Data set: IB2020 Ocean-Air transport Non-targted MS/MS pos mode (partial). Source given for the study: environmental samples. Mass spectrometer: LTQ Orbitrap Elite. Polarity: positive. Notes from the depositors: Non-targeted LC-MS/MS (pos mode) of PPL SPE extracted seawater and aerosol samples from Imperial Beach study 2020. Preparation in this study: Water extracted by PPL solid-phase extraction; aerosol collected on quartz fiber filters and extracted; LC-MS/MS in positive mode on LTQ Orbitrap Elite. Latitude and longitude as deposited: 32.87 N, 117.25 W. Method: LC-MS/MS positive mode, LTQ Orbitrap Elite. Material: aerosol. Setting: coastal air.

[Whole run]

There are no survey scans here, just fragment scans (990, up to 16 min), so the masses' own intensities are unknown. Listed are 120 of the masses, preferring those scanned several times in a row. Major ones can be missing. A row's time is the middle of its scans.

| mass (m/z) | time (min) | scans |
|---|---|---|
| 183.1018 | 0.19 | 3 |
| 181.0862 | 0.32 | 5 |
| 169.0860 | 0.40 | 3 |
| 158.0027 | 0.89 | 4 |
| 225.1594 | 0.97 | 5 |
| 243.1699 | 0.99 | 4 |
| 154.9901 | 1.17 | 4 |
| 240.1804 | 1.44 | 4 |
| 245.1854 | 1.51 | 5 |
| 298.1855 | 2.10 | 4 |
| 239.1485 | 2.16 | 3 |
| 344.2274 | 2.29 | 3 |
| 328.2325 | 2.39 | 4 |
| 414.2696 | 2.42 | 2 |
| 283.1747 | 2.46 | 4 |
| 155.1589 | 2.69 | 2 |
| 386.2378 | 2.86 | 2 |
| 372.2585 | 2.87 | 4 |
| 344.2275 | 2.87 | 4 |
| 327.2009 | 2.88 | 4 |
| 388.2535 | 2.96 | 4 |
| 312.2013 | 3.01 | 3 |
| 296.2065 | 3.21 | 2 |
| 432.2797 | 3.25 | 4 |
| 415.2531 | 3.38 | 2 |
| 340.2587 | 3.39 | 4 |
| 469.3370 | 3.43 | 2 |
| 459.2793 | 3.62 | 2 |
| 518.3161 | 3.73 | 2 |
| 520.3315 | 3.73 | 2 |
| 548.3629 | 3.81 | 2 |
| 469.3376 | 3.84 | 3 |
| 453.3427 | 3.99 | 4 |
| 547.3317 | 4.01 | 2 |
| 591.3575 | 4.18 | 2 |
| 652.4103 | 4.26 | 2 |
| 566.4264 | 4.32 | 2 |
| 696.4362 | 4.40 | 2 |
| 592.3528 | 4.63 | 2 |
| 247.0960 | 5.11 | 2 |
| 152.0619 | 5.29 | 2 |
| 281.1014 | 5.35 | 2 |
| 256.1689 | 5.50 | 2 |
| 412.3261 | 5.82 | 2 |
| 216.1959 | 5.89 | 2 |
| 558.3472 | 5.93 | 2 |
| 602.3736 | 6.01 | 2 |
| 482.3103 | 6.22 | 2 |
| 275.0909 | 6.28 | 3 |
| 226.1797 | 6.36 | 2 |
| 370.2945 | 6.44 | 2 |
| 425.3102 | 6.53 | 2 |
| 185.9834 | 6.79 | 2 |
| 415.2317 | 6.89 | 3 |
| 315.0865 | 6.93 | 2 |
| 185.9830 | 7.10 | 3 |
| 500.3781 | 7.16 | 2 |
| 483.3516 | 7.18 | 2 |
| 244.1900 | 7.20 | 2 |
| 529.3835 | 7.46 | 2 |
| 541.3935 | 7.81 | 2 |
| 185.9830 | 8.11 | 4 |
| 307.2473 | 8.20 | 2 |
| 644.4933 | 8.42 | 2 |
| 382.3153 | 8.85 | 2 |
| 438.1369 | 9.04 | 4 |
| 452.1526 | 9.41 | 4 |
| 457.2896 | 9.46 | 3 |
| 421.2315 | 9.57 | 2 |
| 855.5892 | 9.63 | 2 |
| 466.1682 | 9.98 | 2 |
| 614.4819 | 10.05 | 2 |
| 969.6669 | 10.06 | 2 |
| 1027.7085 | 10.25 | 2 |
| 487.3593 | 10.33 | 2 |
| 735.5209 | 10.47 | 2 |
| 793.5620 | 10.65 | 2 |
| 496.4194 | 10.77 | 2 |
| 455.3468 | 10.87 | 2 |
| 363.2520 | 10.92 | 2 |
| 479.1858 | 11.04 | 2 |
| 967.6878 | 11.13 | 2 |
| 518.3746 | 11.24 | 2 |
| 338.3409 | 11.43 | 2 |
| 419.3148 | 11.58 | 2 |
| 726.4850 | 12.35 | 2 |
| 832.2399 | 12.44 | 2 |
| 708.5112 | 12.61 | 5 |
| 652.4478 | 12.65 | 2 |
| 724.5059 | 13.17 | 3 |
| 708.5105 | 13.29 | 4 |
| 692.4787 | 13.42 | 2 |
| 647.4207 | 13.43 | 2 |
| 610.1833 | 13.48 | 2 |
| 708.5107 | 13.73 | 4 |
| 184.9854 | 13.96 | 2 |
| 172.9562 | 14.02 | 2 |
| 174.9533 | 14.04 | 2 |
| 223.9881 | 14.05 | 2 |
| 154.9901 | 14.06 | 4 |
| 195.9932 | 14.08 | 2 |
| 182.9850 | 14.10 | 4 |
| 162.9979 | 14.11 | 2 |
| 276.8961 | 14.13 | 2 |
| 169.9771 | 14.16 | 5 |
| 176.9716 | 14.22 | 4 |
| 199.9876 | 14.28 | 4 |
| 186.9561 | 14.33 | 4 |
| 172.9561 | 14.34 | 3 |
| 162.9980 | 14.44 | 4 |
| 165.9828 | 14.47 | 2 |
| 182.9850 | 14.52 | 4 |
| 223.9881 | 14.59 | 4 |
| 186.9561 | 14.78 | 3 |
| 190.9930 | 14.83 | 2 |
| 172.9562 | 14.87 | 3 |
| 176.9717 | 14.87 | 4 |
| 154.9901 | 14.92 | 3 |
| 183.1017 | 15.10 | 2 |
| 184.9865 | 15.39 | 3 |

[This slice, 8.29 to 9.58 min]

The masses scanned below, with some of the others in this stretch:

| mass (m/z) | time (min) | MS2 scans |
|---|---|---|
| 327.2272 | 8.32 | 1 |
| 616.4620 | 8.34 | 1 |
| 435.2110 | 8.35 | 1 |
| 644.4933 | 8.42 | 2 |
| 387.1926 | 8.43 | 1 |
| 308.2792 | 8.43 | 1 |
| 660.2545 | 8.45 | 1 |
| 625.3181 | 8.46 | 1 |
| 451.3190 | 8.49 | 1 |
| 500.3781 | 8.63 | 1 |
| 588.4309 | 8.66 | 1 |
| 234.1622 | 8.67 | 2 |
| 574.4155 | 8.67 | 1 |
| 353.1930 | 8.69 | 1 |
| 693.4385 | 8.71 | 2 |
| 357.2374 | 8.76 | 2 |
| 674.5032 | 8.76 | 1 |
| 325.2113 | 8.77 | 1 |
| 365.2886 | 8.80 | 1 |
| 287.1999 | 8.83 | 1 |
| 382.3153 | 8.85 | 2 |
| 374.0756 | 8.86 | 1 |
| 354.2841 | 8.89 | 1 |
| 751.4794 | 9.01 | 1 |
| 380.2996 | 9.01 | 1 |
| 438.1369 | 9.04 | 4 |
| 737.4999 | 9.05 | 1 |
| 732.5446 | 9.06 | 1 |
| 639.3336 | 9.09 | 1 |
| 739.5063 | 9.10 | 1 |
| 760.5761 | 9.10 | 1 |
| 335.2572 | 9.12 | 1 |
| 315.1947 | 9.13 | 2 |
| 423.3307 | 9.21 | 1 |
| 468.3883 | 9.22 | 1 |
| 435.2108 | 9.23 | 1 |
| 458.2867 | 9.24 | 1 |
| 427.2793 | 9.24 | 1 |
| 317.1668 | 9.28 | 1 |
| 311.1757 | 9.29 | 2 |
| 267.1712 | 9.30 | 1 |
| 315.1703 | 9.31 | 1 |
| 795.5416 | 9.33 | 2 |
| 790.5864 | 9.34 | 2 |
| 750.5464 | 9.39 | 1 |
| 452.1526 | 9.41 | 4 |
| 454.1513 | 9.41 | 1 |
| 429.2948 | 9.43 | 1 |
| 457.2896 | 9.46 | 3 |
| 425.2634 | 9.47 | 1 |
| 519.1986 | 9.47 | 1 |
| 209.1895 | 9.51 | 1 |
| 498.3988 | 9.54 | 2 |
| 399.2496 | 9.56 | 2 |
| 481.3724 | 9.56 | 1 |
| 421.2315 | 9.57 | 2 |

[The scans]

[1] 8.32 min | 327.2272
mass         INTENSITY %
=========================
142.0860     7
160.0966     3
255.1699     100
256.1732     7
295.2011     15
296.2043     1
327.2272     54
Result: Ion C17H31N2O4+, likely [M+H]+ of C17H30N2O4; structure open. Estimated probability 0.73.
Assigned peaks: m/z 327.2272 C17H31N2O4+ precursor | m/z 295.2011 C16H27N2O3+ (loss of CH4O) | m/z 255.1699 C13H23N2O3+ (loss of C4H8O) | m/z 142.0860 C7H12NO2+

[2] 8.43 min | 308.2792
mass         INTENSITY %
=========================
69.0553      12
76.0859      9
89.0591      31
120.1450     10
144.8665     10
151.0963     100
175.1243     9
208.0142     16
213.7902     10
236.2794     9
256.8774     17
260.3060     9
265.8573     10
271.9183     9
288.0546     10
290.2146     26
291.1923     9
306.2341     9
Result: By mass alone: 151.0963 C6H15O4+, 89.0591 C4H9O2+. No confident formula. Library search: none.

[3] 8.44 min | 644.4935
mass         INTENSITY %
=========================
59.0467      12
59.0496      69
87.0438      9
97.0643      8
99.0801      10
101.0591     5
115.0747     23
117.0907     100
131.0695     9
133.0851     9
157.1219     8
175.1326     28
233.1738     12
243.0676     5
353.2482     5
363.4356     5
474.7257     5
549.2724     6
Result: [M+NH4]+ of C32H66O11; best candidate, uncertain: CCOC(C)COC(C)COC(C)COC(C)COC(C)COC(C)COC(C)COC(C)COC(C)COC(C)CO. Estimated probability 0.58. Class: Organooxygen compounds. This scan alone may not settle the call.
Assigned peaks: m/z 233.1738 C12H25O4+ | m/z 175.1326 C9H19O3+ | m/z 157.1219 C9H17O2+ | m/z 133.0851 C6H13O3+ | m/z 131.0695 C6H11O3+ | m/z 117.0907 C6H13O2+ | m/z 115.0747 C6H11O2+ | m/z 101.0591 C5H9O2+ | m/z 99.0801 C6H11O+ | m/z 97.0643 C6H9O+ | m/z 87.0438 C4H7O2+ | m/z 59.0496 C3H7O+
Ranked candidates for C32H66O11 [M+NH4]+: CCOC(C)COC(C)COC(C)COC(C)COC(C)COC(C)COC(C)COC(C)COC(C)COC(C)CO (0.58) | other (0.42)

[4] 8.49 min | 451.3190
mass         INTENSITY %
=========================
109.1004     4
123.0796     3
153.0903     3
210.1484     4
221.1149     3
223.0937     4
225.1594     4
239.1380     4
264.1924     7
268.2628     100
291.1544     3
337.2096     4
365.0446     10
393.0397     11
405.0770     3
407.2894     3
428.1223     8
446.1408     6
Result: Tentative composition C22H47N2O5S+. Estimated probability 0.58.
Assigned peaks: m/z 268.2628 C17H34NO+
Ranked candidates for C22H46N2O5S [M+H]+: CCCCCCCCCCCCCC(=O)NCCC[N+](C)(C)CC(O)CS(=O)(=O)[O-] (0.21) | other (0.79)

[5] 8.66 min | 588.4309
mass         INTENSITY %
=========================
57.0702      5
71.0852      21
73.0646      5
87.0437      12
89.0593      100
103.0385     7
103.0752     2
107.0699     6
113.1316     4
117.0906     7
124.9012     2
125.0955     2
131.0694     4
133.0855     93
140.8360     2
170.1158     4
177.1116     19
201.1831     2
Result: Ion C28H62NO11+, likely [M+NH4]+ of C28H58O11; structure open. Estimated probability 0.97.
Assigned peaks: m/z 177.1116 C8H17O4+ | m/z 133.0855 C6H13O3+ | m/z 131.0694 C6H11O3+ | m/z 117.0906 C6H13O2+ | m/z 107.0699 C4H11O3+ | m/z 103.0385 C4H7O3+ | m/z 89.0593 C4H9O2+ | m/z 87.0437 C4H7O2+ | m/z 73.0646 C4H9O+ | m/z 71.0852 C5H11+ | m/z 57.0702 C4H9+
Ranked candidates for C28H58O11 [M+NH4]+: CCCCCCCCOCCOCCOCCOCCOCCOCCOCCOCCOCCOCCO (0.50) | CCCCC(CC)COCCOCCOCCOCCOCCOCCOCCOCCOCCOCCO (0.06) | other (0.44)

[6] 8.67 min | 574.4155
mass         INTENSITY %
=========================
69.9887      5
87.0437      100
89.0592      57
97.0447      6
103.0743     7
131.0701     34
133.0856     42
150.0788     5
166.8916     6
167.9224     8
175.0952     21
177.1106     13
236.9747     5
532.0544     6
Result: Tentative composition C27H60NO11+. Estimated probability 0.51.
Assigned peaks: m/z 177.1106 C8H17O4+ | m/z 175.0952 C8H15O4+ | m/z 133.0856 C6H13O3+ | m/z 131.0701 C6H11O3+ | m/z 103.0743 C5H11O2+ | m/z 89.0592 C4H9O2+ | m/z 87.0437 C4H7O2+
Ranked candidates for C27H56O11 [M+NH4]+: CCCCCCCOCCOCCOCCOCCOCCOCCOCCOCCOCCOCCO (0.16) | other (0.84)

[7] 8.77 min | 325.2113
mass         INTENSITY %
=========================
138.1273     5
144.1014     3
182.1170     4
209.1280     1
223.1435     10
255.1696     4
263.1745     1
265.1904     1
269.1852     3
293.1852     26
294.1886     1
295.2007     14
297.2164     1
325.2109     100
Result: The ion is C17H29N2O4+. Estimated probability 0.99.
Assigned peaks: m/z 325.2109 C17H29N2O4+ precursor | m/z 295.2007 C16H27N2O3+ (loss of CH2O) | m/z 293.1852 C16H25N2O3+ (loss of CH4O) | m/z 269.1852 C14H25N2O3+ (loss of C3H4O) | m/z 263.1745 C15H23N2O2+ (loss of C2H6O2) | m/z 255.1696 C13H23N2O3+ (loss of C4H6O) | m/z 223.1435 C12H19N2O2+ | m/z 209.1280 C11H17N2O2+ | m/z 182.1170 C10H16NO2+ | m/z 144.1014 C7H14NO2+ | m/z 138.1273 C9H16N+

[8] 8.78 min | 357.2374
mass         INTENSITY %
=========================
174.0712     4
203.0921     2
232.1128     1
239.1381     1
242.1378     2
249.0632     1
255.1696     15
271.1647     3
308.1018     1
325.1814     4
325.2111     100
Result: The ion is C18H33N2O5+. Estimated probability 0.97.
Assigned peaks: m/z 325.2111 C17H29N2O4+ (loss of CH4O) | m/z 255.1696 C13H23N2O3+

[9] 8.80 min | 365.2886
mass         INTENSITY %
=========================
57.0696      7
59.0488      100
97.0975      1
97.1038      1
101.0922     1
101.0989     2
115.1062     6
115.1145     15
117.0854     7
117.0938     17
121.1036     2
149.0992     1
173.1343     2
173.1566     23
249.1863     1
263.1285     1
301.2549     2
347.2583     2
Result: The ion is C19H41O6+. This scan alone may not settle the call. Estimated probability 0.94.
Assigned peaks: m/z 59.0488 C3H7O+ | m/z 57.0696 C4H9+
Ranked candidates for C19H40O6 [M+H]+: 5,8,11,14-tetramethyl-4,7,10,13,16-pentaoxaicosan-2-ol, CCCCOCC(C)OCC(C)OCC(C)OCC(C)OCC(C)O (0.23) | CCCCOC(C)COC(C)COC(C)COC(C)COC(C)CO (0.05) | COC(C)COC(C)COCCCCCCOCC(C)OCC(C)O (0.03) | other (0.69)

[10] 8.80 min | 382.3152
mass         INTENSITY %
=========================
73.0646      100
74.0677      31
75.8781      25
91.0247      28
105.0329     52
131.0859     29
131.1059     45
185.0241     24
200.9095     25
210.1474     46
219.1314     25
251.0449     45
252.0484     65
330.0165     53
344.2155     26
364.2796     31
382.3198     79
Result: Tentative composition C19H44NO6+. This ion alone may not settle the call.

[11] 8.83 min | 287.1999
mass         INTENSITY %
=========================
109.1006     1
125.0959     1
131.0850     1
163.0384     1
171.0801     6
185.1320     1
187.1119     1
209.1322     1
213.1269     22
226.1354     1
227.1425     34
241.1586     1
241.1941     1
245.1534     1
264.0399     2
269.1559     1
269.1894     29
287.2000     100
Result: Ion C19H27O2+, likely [M+H]+ of C19H26O2; structure open. Estimated probability 0.92. Class: Prenol lipids.
Assigned peaks: m/z 287.2000 C19H27O2+ precursor | m/z 269.1894 C19H25O+ (loss of H2O) | m/z 227.1425 C16H19O+ (loss of C3H8O) | m/z 213.1269 C15H17O+ (loss of C4H10O) | m/z 171.0801 C12H11O+
Ranked candidates for C19H26O2 [M+H]+: 19-Nor-4-hydroxyabieta-8,11,13-trien-7-one, CC(C)c1ccc2c(c1)C(=O)CC1C(C)(O)CCCC21C (0.40) | 1,12-dihydroxy-20-norabieta-5(10),8,11,13-tetraene, CC(C)c1cc2c(cc1O)C1=C(CC2)C(C)(C)CCC1O (0.10) | COc1cc2c(cc1C(C)C)C=C1C(C)(O)CCCC12C (0.06) | other (0.44)

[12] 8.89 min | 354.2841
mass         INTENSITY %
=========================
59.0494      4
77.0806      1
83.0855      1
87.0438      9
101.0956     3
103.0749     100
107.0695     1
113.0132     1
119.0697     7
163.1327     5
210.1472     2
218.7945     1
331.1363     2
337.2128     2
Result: Ion C17H40NO6+, likely [M+NH4]+ of C17H36O6; structure open. Estimated probability 0.92.
Assigned peaks: m/z 163.1327 C8H19O3+ | m/z 119.0697 C5H11O3+ | m/z 103.0749 C5H11O2+ | m/z 87.0438 C4H7O2+
Ranked candidates for C17H36O6 [M+NH4]+: CCCCOCCOCCOCOCCOCCOCCCC (0.42) | other (0.58)

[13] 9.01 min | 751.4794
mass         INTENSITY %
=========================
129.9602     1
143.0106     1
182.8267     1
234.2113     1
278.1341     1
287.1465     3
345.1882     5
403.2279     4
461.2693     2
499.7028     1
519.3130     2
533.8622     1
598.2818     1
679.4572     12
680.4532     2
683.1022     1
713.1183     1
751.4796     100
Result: Ion C36H72NaO14+, likely [M+Na]+ of C36H72O14; structure open. This ion alone may not settle the call. Estimated probability 0.78.
Assigned peaks: m/z 751.4796 C36H72NaO14+ precursor | m/z 679.4572 C33H68NaO12+ (loss of C3H4O2) | m/z 519.3130 C24H48NaO10+ | m/z 461.2693 C21H42NaO9+ | m/z 403.2279 C18H36NaO8+ | m/z 345.1882 C15H30NaO7+ | m/z 287.1465 C12H24NaO6+

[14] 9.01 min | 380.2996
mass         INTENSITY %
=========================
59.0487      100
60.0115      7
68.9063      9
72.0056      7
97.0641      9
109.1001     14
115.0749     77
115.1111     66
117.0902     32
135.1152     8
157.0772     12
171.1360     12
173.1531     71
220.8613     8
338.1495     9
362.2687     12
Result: Ion C19H42NO6+, likely [M+NH4]+ of C19H38O6; structure open. Estimated probability 0.95.
Assigned peaks: m/z 173.1531 C10H21O2+ | m/z 117.0902 C6H13O2+ | m/z 115.1111 C7H15O+ | m/z 115.0749 C6H11O2+ | m/z 109.1001 C8H13+ | m/z 97.0641 C6H9O+ | m/z 59.0487 C3H7O+

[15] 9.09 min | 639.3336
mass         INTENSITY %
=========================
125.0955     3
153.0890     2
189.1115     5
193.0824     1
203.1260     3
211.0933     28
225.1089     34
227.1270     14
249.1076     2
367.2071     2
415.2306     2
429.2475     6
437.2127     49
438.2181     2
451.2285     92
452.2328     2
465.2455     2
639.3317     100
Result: Ion C31H52NaO12+, likely [M+Na]+ of C31H52O12; structure open. Estimated probability 0.99.
Assigned peaks: m/z 639.3317 C31H52NaO12+ precursor | m/z 451.2285 C22H36NaO8+ | m/z 437.2127 C21H34NaO8+ | m/z 429.2475 C22H37O8+ | m/z 227.1270 C12H19O4+ | m/z 225.1089 C10H18NaO4+ | m/z 211.0933 C9H16NaO4+ | m/z 189.1115 C9H17O4+

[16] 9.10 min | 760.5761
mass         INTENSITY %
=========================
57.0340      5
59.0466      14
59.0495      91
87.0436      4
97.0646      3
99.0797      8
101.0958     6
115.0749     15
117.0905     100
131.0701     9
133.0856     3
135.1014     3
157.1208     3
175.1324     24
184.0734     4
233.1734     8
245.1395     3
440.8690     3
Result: Tentative composition C38H82NO13+. The call may need more than this one scan. Estimated probability 0.51.
Assigned peaks: m/z 233.1734 C12H25O4+ | m/z 175.1324 C9H19O3+ | m/z 131.0701 C6H11O3+ | m/z 117.0905 C6H13O2+ | m/z 115.0749 C6H11O2+ | m/z 101.0958 C6H13O+ | m/z 99.0797 C6H11O+ | m/z 59.0495 C3H7O+ | m/z 57.0340 C3H5O+
Ranked candidates for C38H78O13 [M+NH4]+: CCCCCCCCCCCCCCOCCOCCOCCOCCOCCOCCOCCOCCOCCOCCOCCOCCO (0.22) | other (0.78)

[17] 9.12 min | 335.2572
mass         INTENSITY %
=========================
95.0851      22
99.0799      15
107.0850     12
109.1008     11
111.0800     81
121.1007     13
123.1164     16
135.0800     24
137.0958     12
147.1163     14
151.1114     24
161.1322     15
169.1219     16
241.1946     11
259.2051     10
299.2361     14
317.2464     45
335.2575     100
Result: Ion C21H35O3+, likely [M+H]+ of C21H34O3; structure open. Estimated probability 0.91.
Assigned peaks: m/z 335.2575 C21H35O3+ precursor | m/z 317.2464 C21H33O2+ (loss of H2O) | m/z 299.2361 C21H31O+ (loss of 2 H2O) | m/z 259.2051 C18H27O+ (loss of C3H8O2) | m/z 241.1946 C18H25+ | m/z 169.1219 C10H17O2+ | m/z 161.1322 C12H17+ | m/z 151.1114 C10H15O+ | m/z 147.1163 C11H15+ | m/z 137.0958 C9H13O+ | m/z 135.0800 C9H11O+ | m/z 123.1164 C9H15+ | m/z 121.1007 C9H13+ | m/z 111.0800 C7H11O+ | m/z 109.1008 C8H13+ | m/z 107.0850 C8H11+ | m/z 99.0799 C6H11O+ | m/z 95.0851 C7H11+

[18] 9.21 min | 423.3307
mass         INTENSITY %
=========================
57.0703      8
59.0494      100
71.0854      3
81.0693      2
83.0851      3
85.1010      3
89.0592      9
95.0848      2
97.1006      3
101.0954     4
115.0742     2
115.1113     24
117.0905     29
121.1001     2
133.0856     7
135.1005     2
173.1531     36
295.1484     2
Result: The ion is C22H47O7+. Estimated probability 0.99. Class: Organooxygen compounds.
Assigned peaks: m/z 173.1531 C10H21O2+ | m/z 133.0856 C6H13O3+ | m/z 117.0905 C6H13O2+ | m/z 115.1113 C7H15O+ | m/z 101.0954 C6H13O+ | m/z 89.0592 C4H9O2+ | m/z 59.0494 C3H7O+ | m/z 57.0703 C4H9+
Ranked candidates for C22H46O7 [M+H]+: CCCCOCC(C)OCC(C)OCC(C)OCC(C)OCC(C)OCC(C)O (0.22) | CCCCOC(C)COC(C)COC(C)COC(C)COC(C)COC(C)CO (0.06) | CC(C)COC(C)COC(C)COC(C)COC(C)COC(C)COC(C)CO (0.05) | other (0.67)

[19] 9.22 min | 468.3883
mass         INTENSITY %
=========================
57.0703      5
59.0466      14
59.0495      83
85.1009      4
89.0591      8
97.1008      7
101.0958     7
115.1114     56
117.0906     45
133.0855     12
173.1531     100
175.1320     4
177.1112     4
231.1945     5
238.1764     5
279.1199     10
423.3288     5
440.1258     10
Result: By mass alone: 173.1531 C10H21O2+, 133.0855 C6H13O3+, 117.0906 C6H13O2+, 115.1114 C7H15O+, 101.0958 C6H13O+, 97.1008 C7H13+, 89.0591 C4H9O2+. No confident formula. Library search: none.

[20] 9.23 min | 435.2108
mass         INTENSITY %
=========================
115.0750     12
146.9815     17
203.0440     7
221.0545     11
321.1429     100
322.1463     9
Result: Ion C18H37NaO8P+, likely [M+Na]+ of C18H37O8P; structure open. Estimated probability 0.98. Class: Organic phosphoric acids and derivatives.
Assigned peaks: m/z 321.1429 C12H27NaO6P+ | m/z 221.0545 C6H15NaO5P+ | m/z 203.0440 C6H13NaO4P+ | m/z 146.9815 C2H5NaO4P+ | m/z 115.0750 C6H11O2+
Ranked candidates for C18H37O8P [M+Na]+: bis(2-butoxyethyl) 2-(4-oxobutoxy)ethyl phosphate, CCCCOCCOP(=O)(OCCOCCCC)OCCOCCCC=O (0.11) | CCCCOCCOP(=O)(OCCOCCCC)OCCOC(=O)CCC (in silico) (0.08) | CCCCOCCOP(=O)(OCCOCCCC)OCCOC(=O)C(C)C (in silico) (0.03) | other (0.78)

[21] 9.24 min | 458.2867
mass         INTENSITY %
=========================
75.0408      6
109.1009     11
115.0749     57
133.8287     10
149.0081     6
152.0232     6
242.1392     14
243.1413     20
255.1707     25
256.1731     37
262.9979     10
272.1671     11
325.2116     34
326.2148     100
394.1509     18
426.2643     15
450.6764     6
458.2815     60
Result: By mass alone: 115.0749 C6H11O2+, 109.1009 C8H13+. No confident formula. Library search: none.

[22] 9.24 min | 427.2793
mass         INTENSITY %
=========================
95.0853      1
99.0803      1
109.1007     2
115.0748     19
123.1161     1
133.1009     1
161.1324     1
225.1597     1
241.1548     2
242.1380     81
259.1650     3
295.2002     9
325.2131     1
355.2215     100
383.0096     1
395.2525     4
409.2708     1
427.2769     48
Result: Ion C22H39N2O6+, likely [M+H]+ of C22H38N2O6; structure open. Estimated probability 0.71.
Assigned peaks: m/z 427.2769 C22H39N2O6+ precursor | m/z 355.2215 C18H31N2O5+ (loss of C4H8O) | m/z 295.2002 C16H27N2O3+ | m/z 242.1380 C12H20NO4+ | m/z 115.0748 C6H11O2+

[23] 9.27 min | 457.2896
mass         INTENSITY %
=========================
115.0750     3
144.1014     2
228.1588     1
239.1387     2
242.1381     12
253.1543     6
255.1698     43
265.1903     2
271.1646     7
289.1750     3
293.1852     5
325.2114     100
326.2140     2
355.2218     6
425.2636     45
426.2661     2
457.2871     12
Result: Ion C23H41N2O7+, likely [M+H]+ of C23H40N2O7; structure open. Estimated probability 0.85.
Assigned peaks: m/z 457.2871 C23H41N2O7+ precursor | m/z 425.2636 C22H37N2O6+ (loss of CH4O) | m/z 355.2218 C18H31N2O5+ | m/z 325.2114 C17H29N2O4+ | m/z 293.1852 C16H25N2O3+ | m/z 271.1646 C13H23N2O4+ | m/z 255.1698 C13H23N2O3+ | m/z 253.1543 C13H21N2O3+ | m/z 242.1381 C12H20NO4+

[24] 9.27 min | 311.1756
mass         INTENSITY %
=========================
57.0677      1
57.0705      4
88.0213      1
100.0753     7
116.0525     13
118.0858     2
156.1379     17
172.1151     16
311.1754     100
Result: By mass alone: 156.1379 C9H18NO+, 118.0858 C5H12NO2+, 100.0753 C5H10NO+. No confident formula. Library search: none.

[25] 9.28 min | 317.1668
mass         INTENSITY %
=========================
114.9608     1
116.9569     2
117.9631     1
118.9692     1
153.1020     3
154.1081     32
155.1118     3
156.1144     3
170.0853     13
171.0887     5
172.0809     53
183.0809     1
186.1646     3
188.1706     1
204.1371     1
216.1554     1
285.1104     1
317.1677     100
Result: By mass alone: 154.1081 C6H12N5+, 153.1020 C8H13N2O+. No confident formula. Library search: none.

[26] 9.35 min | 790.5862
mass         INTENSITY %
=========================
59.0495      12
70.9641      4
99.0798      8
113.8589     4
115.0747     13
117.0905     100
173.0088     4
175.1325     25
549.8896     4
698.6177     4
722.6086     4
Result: [M+NH4]+ of C39H80O14, probably CC(O)COC(C)COC(C)COC(C)COC(C)COC(C)COC(C)COC(C)COC(C)COC(C)COC(C)COC(C)COC(C)CO. Estimated probability 0.76. Class: Organooxygen compounds.
Assigned peaks: m/z 175.1325 C9H19O3+ | m/z 117.0905 C6H13O2+ | m/z 115.0747 C6H11O2+ | m/z 99.0798 C6H11O+ | m/z 59.0495 C3H7O+
Ranked candidates for C39H80O14 [M+NH4]+: CC(O)COC(C)COC(C)COC(C)COC(C)COC(C)COC(C)COC(C)COC(C)COC(C)COC(C)COC(C)COC(C)CO (0.76) | other (0.24)

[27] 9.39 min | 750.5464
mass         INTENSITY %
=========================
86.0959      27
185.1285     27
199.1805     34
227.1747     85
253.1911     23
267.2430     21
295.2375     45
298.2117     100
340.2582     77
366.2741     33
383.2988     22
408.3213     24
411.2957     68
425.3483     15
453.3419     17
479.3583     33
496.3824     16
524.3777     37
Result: Ion C39H72N7O7+, likely [M+H]+ of C39H71N7O7; structure open. Estimated probability 0.95.
Assigned peaks: m/z 524.3777 C27H50N5O5+ | m/z 479.3583 C26H47N4O4+ | m/z 453.3419 C24H45N4O4+ | m/z 425.3483 C23H45N4O3+ | m/z 411.2957 C21H39N4O4+ | m/z 408.3213 C23H42N3O3+ | m/z 383.2988 C18H37N7O2+• | m/z 366.2741 C20H36N3O3+ | m/z 340.2582 C18H34N3O3+ | m/z 298.2117 C15H28N3O3+ | m/z 295.2375 C17H31N2O2+ | m/z 267.2430 C16H31N2O+ | m/z 253.1911 C14H25N2O2+ | m/z 227.1747 C12H23N2O2+ | m/z 199.1805 C11H23N2O+ | m/z 185.1285 C9H17N2O2+ | m/z 86.0959 C5H12N+
Ranked candidates for C39H71N7O7 [M+H]+: CC(C)CC1NC(=O)C(C)NC(=O)C(CC(C)C)NC(=O)C(CC(C)C)NC(=O)C(CC(C)C)NC(=O)C(CC(C)C)NC(=O)C(CC(C)C)NC1=O (in silico) (0.13) | other (0.87)

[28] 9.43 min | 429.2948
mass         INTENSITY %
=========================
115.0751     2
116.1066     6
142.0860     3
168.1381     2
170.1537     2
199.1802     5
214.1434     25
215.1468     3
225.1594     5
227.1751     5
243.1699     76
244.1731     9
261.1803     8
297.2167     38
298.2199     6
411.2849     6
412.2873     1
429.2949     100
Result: The ion is C22H41N2O6+. Estimated probability 0.95.
Assigned peaks: m/z 429.2949 C22H41N2O6+ precursor | m/z 411.2849 C22H39N2O5+ (loss of H2O) | m/z 297.2167 C16H29N2O3+ | m/z 261.1803 C12H25N2O4+ | m/z 243.1699 C12H23N2O3+ | m/z 227.1751 C12H23N2O2+ | m/z 225.1594 C12H21N2O2+ | m/z 214.1434 C11H20NO3+ | m/z 199.1802 C11H23N2O+ | m/z 116.1066 C6H14NO+

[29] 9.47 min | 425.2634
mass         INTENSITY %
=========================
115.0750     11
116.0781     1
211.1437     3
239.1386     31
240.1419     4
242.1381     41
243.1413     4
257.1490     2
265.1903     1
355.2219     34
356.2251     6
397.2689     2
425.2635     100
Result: Tentative composition C22H37N2O6+. Estimated probability 0.62.
Assigned peaks: m/z 425.2635 C22H37N2O6+ precursor | m/z 397.2689 C21H37N2O5+ (loss of CO) | m/z 355.2219 C18H31N2O5+ (loss of C4H6O) | m/z 257.1490 C12H21N2O4+ | m/z 242.1381 C12H20NO4+ | m/z 239.1386 C12H19N2O3+ | m/z 211.1437 C11H19N2O2+ | m/z 115.0750 C6H11O2+

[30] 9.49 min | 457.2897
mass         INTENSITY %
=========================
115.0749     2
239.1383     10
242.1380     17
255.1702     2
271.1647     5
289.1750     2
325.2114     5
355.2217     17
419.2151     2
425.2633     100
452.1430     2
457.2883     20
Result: Tentative composition C23H41N2O7+. Estimated probability 0.64.
Assigned peaks: m/z 457.2883 C23H41N2O7+ precursor | m/z 425.2633 C22H37N2O6+ (loss of CH4O) | m/z 355.2217 C18H31N2O5+ | m/z 325.2114 C17H29N2O4+ | m/z 271.1647 C13H23N2O4+ | m/z 242.1380 C12H20NO4+ | m/z 239.1383 C12H19N2O3+

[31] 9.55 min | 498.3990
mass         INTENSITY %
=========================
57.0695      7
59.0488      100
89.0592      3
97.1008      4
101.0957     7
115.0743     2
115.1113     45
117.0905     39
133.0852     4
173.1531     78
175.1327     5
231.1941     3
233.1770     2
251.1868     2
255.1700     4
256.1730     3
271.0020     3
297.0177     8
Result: Ion C25H56NO8+, likely [M+NH4]+ of C25H52O8; structure open. Estimated probability 0.94.
Assigned peaks: m/z 175.1327 C9H19O3+ | m/z 173.1531 C10H21O2+ | m/z 117.0905 C6H13O2+ | m/z 115.1113 C7H15O+ | m/z 101.0957 C6H13O+ | m/z 59.0488 C3H7O+ | m/z 57.0695 C4H9+
Ranked candidates for C25H52O8 [M+NH4]+: CCCCOCC(C)OCC(C)OCC(C)OCC(C)OCC(C)OCC(C)OCC(C)O (0.36) | CCCCOC(C)COC(C)COC(C)COC(C)COC(C)COC(C)COC(C)CO (0.07) | CCC(C)OCC(C)OCC(C)OCC(C)OCC(C)OCC(C)OCC(C)OCC(C)O (0.05) | CC(C)COC(C)COC(C)COC(C)COC(C)COC(C)COC(C)COC(C)CO (0.04) | other (0.48)

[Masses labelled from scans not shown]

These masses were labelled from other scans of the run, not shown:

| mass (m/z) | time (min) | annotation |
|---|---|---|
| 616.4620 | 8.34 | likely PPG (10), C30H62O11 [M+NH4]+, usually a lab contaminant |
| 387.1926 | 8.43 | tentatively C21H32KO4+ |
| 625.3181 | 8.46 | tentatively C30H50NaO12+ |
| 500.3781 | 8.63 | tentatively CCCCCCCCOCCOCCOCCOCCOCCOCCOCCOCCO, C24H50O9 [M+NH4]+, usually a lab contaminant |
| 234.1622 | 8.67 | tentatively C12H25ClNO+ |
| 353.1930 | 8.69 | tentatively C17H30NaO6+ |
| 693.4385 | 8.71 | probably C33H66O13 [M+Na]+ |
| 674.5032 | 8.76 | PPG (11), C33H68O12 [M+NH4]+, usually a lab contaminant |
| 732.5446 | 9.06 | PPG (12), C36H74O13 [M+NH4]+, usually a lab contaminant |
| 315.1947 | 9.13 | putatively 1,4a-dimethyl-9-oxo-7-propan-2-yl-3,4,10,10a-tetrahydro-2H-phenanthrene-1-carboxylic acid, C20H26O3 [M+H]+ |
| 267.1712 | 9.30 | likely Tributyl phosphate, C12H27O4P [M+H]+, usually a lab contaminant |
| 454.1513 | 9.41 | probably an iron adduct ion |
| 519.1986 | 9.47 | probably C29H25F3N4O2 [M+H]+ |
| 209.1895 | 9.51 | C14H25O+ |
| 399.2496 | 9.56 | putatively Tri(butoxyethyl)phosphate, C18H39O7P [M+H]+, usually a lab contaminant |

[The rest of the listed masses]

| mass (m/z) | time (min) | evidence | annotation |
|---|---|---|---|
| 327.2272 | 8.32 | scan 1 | probably C17H30N2O4 [M+H]+ |
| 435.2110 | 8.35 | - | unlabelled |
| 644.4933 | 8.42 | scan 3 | tentatively CCOC(C)COC(C)COC(C)COC(C)COC(C)COC(C)COC(C)COC(C)COC(C)COC(C)CO, C32H66O11 [M+NH4]+, usually a lab contaminant |
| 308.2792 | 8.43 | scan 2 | unlabelled |
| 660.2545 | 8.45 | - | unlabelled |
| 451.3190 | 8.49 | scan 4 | tentatively C22H47N2O5S+ |
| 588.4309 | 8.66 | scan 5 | probably C28H58O11 [M+NH4]+ |
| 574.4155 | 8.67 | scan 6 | tentatively C27H60NO11+ |
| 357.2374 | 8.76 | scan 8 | C18H33N2O5+ |
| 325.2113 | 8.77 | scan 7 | C17H29N2O4+ |
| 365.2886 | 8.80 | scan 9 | probably C19H41O6+ |
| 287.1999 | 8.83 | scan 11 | probably C19H26O2 [M+H]+ |
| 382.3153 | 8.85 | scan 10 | tentatively C19H44NO6+ |
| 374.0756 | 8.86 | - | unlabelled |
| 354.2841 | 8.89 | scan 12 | probably C17H36O6 [M+NH4]+ |
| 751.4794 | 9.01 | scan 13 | probably C36H72O14 [M+Na]+ |
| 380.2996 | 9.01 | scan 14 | probably C19H38O6 [M+NH4]+ |
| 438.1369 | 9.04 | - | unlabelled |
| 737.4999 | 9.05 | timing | probably [M+Na]+ of the molecule that gives 732.5446 (PPG (12)), usually a lab contaminant |
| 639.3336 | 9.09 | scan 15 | probably C31H52O12 [M+Na]+ |
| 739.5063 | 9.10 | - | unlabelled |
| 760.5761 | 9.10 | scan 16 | tentatively C38H82NO13+ |
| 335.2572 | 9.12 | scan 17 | probably C21H34O3 [M+H]+ |
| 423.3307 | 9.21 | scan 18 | C22H47O7+ |
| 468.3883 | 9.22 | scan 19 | unlabelled |
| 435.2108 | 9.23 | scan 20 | probably C18H37O8P [M+Na]+ |
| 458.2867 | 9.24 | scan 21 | unlabelled |
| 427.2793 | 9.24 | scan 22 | probably C22H38N2O6 [M+H]+ |
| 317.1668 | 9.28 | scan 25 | unlabelled |
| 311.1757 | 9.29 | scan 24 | unlabelled |
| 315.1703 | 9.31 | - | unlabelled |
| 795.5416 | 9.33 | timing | probably [M+Na]+ of the molecule that gives 790.5864 (C39H80O14), usually a lab contaminant |
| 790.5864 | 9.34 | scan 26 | likely CC(O)COC(C)COC(C)COC(C)COC(C)COC(C)COC(C)COC(C)COC(C)COC(C)COC(C)COC(C)COC(C)CO, C39H80O14 [M+NH4]+, usually a lab contaminant |
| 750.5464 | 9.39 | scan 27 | probably C39H71N7O7 [M+H]+ |
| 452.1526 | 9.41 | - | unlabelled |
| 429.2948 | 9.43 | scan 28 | C22H41N2O6+ |
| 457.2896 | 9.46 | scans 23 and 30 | probably C23H40N2O7 [M+H]+ |
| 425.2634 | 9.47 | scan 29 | tentatively C22H37N2O6+ |
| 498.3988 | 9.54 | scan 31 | probably C25H52O8 [M+NH4]+ |
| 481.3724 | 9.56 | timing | probably [M+H]+ of the molecule that gives 498.3988 (C25H52O8) |
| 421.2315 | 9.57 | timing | probably [M+Na]+ of the molecule that gives 399.2496 (putatively Tri(butoxyethyl)phosphate), usually a lab contaminant |

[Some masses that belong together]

- At 9.06 min, 2 masses probably come from one molecule, PPG (12) (C36H74O13), usually a lab contaminant: 732.5446 [M+NH4]+ and 737.4999 [M+Na]+.
- At 9.34 min, 2 masses probably come from one molecule, likely CC(O)COC(C)COC(C)COC(C)COC(C)COC(C)COC(C)COC(C)COC(C)COC(C)COC(C)COC(C)COC(C)CO (C39H80O14), usually a lab contaminant: 790.5864 [M+NH4]+ and 795.5416 [M+Na]+.
- At 9.54 min, 2 masses probably come from one molecule, C25H52O8: 498.3988 [M+NH4]+ and 481.3724 [M+H]+.
- At 9.56 min, 2 masses probably come from one molecule, putatively Tri(butoxyethyl)phosphate (C18H39O7P), usually a lab contaminant: 399.2496 [M+H]+ and 421.2315 [M+Na]+.